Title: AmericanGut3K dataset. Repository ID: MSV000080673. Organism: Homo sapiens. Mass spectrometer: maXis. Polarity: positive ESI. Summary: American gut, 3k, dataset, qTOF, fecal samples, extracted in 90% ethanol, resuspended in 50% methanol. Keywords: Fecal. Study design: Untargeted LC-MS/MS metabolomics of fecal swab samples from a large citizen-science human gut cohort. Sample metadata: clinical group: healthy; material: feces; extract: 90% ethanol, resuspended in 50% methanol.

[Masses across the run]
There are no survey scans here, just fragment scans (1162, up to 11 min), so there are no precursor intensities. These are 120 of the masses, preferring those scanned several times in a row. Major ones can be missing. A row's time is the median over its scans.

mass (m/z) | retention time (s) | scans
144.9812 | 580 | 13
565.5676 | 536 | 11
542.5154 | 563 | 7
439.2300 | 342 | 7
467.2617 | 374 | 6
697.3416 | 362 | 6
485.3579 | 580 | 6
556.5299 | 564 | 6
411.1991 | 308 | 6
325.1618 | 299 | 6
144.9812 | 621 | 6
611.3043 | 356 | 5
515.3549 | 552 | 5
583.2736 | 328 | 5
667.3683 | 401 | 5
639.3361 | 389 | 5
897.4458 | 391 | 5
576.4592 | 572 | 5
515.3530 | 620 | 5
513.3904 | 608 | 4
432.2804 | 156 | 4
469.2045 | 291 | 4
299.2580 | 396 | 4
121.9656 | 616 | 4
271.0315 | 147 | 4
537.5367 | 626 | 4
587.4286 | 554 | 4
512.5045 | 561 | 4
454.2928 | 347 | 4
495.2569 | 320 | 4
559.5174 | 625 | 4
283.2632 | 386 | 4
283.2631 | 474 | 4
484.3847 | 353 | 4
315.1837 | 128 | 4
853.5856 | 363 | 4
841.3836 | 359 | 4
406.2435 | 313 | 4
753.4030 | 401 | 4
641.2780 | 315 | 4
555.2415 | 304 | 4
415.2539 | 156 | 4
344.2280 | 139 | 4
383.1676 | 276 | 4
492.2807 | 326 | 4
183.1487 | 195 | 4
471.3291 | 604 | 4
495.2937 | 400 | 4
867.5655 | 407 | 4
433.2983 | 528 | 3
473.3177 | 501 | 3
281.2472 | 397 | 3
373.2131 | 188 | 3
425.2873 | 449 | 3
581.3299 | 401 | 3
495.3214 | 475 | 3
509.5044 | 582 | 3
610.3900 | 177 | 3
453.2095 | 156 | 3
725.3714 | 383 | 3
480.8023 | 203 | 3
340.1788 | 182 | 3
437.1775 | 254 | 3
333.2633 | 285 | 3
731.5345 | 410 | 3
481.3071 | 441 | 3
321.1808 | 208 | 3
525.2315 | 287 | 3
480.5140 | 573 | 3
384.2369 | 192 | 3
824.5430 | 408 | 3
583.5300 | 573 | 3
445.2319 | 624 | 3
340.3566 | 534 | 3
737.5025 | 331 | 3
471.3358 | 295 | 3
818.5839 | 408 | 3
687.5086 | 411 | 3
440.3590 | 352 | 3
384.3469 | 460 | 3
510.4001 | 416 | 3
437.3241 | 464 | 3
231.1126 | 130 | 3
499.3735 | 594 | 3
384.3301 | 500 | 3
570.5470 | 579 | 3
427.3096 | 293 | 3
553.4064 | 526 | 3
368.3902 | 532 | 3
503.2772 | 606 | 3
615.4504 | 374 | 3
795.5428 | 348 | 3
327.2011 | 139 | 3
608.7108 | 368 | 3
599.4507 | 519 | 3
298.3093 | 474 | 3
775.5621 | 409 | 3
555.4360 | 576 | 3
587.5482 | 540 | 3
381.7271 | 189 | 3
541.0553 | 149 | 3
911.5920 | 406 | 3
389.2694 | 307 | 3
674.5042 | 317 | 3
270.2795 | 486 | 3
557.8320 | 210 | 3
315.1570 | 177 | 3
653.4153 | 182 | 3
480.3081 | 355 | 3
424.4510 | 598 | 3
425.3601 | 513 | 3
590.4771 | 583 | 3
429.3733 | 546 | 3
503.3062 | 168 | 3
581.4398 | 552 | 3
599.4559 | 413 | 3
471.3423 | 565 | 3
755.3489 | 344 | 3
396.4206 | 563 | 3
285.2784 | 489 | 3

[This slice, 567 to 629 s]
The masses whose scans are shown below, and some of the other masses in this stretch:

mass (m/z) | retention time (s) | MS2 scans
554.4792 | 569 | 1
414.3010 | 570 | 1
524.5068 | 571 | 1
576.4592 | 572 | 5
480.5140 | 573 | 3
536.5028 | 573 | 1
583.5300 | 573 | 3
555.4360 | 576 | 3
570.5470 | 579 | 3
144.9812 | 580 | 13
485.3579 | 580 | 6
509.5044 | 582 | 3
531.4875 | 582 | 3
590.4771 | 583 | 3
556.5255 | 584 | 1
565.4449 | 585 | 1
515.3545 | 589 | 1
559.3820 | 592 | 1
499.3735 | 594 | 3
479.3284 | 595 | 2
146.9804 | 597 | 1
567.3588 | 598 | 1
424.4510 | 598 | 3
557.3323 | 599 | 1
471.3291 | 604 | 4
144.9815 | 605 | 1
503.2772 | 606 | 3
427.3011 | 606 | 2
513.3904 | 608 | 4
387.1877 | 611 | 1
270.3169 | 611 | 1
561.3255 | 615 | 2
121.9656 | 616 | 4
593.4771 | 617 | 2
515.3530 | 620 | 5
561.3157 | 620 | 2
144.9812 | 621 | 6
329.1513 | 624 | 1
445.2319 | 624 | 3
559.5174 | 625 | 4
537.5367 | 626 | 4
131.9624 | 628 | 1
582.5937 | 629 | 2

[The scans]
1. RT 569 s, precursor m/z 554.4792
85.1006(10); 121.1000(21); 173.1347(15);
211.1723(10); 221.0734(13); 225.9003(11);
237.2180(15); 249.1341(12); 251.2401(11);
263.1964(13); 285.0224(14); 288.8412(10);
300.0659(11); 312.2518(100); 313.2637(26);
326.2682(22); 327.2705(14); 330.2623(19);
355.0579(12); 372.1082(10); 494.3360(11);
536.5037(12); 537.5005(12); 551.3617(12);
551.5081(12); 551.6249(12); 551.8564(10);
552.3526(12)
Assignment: Best ion formula, uncertain: C33H64NO5+.

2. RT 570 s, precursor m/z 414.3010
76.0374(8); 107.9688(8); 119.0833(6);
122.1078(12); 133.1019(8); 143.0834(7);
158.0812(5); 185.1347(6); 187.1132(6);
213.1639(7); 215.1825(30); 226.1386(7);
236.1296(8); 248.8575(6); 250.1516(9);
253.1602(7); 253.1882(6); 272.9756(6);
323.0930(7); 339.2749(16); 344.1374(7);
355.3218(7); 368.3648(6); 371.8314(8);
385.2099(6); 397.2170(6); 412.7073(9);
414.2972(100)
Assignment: Best ion formula, uncertain: C26H40NO3+.

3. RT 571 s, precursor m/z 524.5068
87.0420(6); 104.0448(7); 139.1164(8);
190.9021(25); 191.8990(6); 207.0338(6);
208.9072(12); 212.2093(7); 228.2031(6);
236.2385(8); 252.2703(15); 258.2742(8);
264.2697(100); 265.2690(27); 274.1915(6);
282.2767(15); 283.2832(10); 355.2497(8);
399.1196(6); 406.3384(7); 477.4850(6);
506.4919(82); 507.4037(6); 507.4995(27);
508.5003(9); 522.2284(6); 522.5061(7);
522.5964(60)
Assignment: Tentatively the lipid Cer 33:1;O2 (C33H65NO3, [M+H]+).
Assigned peaks:
- 506.4919 = C33H64NO2+ (H2O lost)
- 282.2767 = C18H36NO+
- 264.2697 = C18H34N+

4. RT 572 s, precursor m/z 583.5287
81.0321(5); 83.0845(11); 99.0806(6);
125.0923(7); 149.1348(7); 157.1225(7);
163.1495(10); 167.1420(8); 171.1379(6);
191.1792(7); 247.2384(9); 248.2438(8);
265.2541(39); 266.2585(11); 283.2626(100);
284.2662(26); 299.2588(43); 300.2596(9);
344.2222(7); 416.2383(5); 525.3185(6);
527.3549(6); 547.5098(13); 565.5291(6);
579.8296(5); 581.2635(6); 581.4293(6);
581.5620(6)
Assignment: Ion C36H71O5+, likely [M+H]+ of C36H70O5; structure open. A better scan would help confirm this.
Assigned peaks:
- 547.5098 = C36H67O3+ (2 H2O lost)
- 299.2588 = C18H35O3+
- 283.2626 = C18H35O2+
- 191.1792 = C14H23+
- 171.1379 = C10H19O2+
- 167.1420 = C11H19O+
- 157.1225 = C9H17O2+
- 99.0806 = C6H11O+
- 83.0845 = C6H11+

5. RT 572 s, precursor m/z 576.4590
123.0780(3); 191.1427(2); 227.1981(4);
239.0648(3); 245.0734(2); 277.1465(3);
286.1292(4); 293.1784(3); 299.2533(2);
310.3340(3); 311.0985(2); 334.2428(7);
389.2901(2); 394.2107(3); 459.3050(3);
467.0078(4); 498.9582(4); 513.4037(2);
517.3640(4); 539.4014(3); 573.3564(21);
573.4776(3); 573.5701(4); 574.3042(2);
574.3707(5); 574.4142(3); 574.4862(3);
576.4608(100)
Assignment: Best ion formula, uncertain: C33H63NNaO5+. This ion alone may not settle the call.

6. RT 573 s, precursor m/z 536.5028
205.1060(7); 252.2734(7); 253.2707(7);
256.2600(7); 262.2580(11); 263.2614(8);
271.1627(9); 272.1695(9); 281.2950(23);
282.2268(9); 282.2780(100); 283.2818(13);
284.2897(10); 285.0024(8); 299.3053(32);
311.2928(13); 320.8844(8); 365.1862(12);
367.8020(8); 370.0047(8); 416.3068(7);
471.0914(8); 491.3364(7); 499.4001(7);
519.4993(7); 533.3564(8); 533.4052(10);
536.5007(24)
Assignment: Ion C34H66NO3+, likely [M+H]+ of C34H65NO3; structure open.
Assigned peaks:
- 536.5007 = precursor
- 311.2928 = C20H39O2+
- 282.2780 = C18H36NO+

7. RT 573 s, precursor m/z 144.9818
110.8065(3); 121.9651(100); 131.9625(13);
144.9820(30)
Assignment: Best ion formula, uncertain: C2H7ClO3P+. A better scan would help confirm this. Some main peaks are unassigned, so the spectrum may be mixed.

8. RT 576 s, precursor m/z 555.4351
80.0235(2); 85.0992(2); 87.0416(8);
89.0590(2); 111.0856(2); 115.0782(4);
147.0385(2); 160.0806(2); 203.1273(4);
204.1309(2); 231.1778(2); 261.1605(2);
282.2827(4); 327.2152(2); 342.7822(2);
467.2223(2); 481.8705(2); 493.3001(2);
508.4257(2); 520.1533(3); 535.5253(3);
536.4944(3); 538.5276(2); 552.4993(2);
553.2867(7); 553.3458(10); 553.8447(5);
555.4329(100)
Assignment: Low-mass fragments fit 89.0590 C4H9O2+, 80.0235 C3H2N3+. Often a marker: 89.0590 (polyethylene glycol unit); isomers are possible.

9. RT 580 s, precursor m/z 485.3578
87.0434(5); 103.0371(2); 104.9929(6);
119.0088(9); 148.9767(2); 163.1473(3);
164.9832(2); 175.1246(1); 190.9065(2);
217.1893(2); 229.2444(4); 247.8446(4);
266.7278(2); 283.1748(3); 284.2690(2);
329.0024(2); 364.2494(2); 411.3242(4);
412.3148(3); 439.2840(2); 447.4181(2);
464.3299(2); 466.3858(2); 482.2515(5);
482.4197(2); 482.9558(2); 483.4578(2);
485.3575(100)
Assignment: Low-mass fragments fit 163.1473 C12H19+, 87.0434 C4H7O2+.

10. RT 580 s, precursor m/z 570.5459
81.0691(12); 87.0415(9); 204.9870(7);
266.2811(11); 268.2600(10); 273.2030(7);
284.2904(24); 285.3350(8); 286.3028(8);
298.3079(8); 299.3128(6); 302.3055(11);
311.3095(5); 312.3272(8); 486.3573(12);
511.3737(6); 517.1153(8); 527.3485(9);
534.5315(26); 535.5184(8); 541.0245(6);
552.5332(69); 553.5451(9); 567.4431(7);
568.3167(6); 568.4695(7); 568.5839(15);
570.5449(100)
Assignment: Likely the lipid Cer 35:0;O3 (C35H71NO4, [M+H]+).

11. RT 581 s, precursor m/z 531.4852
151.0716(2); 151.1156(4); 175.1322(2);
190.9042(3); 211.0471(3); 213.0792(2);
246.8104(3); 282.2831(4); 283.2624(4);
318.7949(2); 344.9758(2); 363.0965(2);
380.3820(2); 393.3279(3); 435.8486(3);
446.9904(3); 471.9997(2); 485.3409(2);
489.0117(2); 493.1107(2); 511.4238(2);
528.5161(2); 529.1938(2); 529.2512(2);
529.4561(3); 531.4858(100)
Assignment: Best ion formula, uncertain: C32H64N2NaO2+. This ion alone may not settle the call.

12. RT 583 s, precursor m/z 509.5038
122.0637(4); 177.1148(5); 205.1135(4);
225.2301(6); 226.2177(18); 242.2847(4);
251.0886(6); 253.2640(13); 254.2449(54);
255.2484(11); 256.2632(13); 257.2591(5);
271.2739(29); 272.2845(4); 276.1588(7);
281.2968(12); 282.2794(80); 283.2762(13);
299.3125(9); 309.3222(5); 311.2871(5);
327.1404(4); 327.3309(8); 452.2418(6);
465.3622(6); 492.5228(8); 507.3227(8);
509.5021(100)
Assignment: [M+H]+ of C32H64N2O2; a weak lead is N-[2-(tetradecanoylamino)ethyl]hexadecanamide, CCCCCCCCCCCCCCCC(=O)NCCNC(=O)CCCCCCCCCCCCC or something close to it. A better scan would help confirm this.
Assigned peaks:
- 509.5021 = precursor
- 282.2794 = C18H36NO+
- 271.2739 = C16H35N2O+
- 257.2591 = C15H33N2O+
- 256.2632 = C16H34NO+
- 253.2640 = C16H33N2+
- 242.2847 = C16H36N+

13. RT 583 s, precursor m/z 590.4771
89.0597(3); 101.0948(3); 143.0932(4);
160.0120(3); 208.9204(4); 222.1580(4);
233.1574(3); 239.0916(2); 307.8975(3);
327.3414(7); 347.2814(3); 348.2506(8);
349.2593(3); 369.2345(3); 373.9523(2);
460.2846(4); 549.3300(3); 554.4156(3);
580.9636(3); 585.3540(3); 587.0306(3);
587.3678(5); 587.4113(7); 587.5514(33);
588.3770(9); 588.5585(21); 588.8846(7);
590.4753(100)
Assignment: Best ion formula, uncertain: C34H65NNaO5+. This ion alone may not settle the call.

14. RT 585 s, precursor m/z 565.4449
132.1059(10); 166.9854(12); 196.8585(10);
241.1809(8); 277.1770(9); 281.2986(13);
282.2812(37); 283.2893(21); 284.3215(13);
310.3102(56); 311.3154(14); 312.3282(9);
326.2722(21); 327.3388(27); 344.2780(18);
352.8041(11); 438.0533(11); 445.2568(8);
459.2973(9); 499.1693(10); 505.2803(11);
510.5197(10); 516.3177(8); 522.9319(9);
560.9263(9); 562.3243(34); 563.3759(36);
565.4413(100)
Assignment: Best ion formula, uncertain: C32H62NaO6+. This ion alone may not settle the call. Some main peaks are unassigned, so the spectrum may be mixed.

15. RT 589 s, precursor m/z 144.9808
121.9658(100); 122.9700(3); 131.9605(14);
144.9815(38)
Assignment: Likely inorganic or metal-containing ion.

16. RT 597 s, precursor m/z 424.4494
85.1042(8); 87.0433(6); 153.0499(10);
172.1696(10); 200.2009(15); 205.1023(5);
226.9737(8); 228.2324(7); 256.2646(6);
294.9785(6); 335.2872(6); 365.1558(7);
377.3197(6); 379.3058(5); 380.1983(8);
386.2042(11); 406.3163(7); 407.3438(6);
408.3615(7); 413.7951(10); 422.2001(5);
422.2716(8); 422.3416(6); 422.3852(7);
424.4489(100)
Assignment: Best ion formula, uncertain: C28H58NO+. A better scan would help confirm this.

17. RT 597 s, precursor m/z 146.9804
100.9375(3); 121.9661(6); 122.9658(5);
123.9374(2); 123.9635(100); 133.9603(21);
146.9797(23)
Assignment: Likely inorganic or metal-containing ion.

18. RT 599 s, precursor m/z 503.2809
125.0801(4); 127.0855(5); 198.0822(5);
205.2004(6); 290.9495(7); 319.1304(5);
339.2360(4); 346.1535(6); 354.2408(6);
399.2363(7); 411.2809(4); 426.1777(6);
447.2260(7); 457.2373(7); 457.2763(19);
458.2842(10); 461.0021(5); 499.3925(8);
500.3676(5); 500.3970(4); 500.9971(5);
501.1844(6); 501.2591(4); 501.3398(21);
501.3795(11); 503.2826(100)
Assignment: Losses from the precursor: CH2O2 to 457.2763, C2H6O to 457.2373.

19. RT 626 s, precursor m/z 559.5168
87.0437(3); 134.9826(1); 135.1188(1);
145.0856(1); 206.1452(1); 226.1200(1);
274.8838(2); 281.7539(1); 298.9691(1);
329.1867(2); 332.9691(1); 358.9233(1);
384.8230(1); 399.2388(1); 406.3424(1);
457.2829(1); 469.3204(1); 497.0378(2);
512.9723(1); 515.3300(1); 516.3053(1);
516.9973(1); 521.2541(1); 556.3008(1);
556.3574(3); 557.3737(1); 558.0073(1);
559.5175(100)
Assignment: Best ion formula, uncertain: C34H68N2NaO2+. This ion alone may not settle the call.

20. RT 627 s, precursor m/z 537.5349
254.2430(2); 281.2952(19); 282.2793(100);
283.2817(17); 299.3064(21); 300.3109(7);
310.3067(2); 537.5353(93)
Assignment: [M+H]+ of C34H68N2O2; a weak lead is N-[2-(hexadecanoylamino)ethyl]hexadecanamide, CCCCCCCCCCCCCCCC(=O)NCCNC(=O)CCCCCCCCCCCCCCC or something close to it.
Assigned peaks:
- 537.5353 = precursor
- 299.3064 = C18H39N2O+
- 282.2793 = C18H36NO+
- 281.2952 = C18H37N2+

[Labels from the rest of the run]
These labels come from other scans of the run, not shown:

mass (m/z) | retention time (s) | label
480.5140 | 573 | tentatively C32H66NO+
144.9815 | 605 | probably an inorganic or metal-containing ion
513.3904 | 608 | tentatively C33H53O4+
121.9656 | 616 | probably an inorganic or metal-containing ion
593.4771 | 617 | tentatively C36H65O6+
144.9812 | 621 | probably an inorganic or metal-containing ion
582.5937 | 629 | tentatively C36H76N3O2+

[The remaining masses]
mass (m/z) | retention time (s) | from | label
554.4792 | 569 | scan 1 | tentatively C33H64NO5+
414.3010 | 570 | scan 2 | tentatively C26H40NO3+
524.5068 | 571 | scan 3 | tentatively Cer 33:1;O2, C33H65NO3 [M+H]+
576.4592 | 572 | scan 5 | tentatively C33H63NNaO5+
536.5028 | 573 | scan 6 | probably C34H65NO3 [M+H]+
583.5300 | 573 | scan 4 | probably C36H70O5 [M+H]+
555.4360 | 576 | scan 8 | unknown
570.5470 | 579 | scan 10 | likely Cer 35:0;O3, C35H71NO4 [M+H]+
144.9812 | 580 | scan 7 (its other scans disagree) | tentatively C2H7ClO3P+ (the spectrum may be mixed)
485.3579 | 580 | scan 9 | unknown
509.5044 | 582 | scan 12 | tentatively N-[2-(tetradecanoylamino)ethyl]hexadecanamide or an isomer, C32H64N2O2 [M+H]+, usually a lab contaminant
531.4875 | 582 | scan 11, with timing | probably [M+Na]+ of the molecule that gives 509.5044 (C32H64N2O2), usually a lab contaminant
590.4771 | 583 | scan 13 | tentatively C34H65NNaO5+
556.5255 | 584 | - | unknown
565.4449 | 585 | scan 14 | tentatively C32H62NaO6+ (the spectrum may be mixed)
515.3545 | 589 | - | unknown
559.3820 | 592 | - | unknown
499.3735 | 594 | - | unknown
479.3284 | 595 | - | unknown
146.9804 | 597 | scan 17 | probably an inorganic or metal-containing ion
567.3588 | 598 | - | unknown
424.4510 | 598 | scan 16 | tentatively C28H58NO+
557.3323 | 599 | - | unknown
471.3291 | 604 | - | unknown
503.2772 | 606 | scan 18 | unknown
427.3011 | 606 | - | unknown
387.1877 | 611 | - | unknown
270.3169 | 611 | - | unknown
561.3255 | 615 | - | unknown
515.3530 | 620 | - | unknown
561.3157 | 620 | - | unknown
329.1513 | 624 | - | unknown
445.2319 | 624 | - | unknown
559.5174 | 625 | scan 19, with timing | probably [M+Na]+ of the molecule that gives 537.5367 (tentatively N-[2-(hexadecanoylamino)ethyl]hexadecanamide or an isomer), usually a lab contaminant
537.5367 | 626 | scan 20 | tentatively N-[2-(hexadecanoylamino)ethyl]hexadecanamide or an isomer, C34H68N2O2 [M+H]+, usually a lab contaminant
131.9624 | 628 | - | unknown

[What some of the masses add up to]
- At 582 s, 2 masses probably come from one molecule, tentatively N-[2-(tetradecanoylamino)ethyl]hexadecanamide or an isomer (C32H64N2O2), usually a lab contaminant: 509.5044 [M+H]+ and 531.4875 [M+Na]+.
- At 626 s, 2 masses probably come from one molecule, tentatively N-[2-(hexadecanoylamino)ethyl]hexadecanamide or an isomer (C34H68N2O2), usually a lab contaminant: 537.5367 [M+H]+ and 559.5174 [M+Na]+.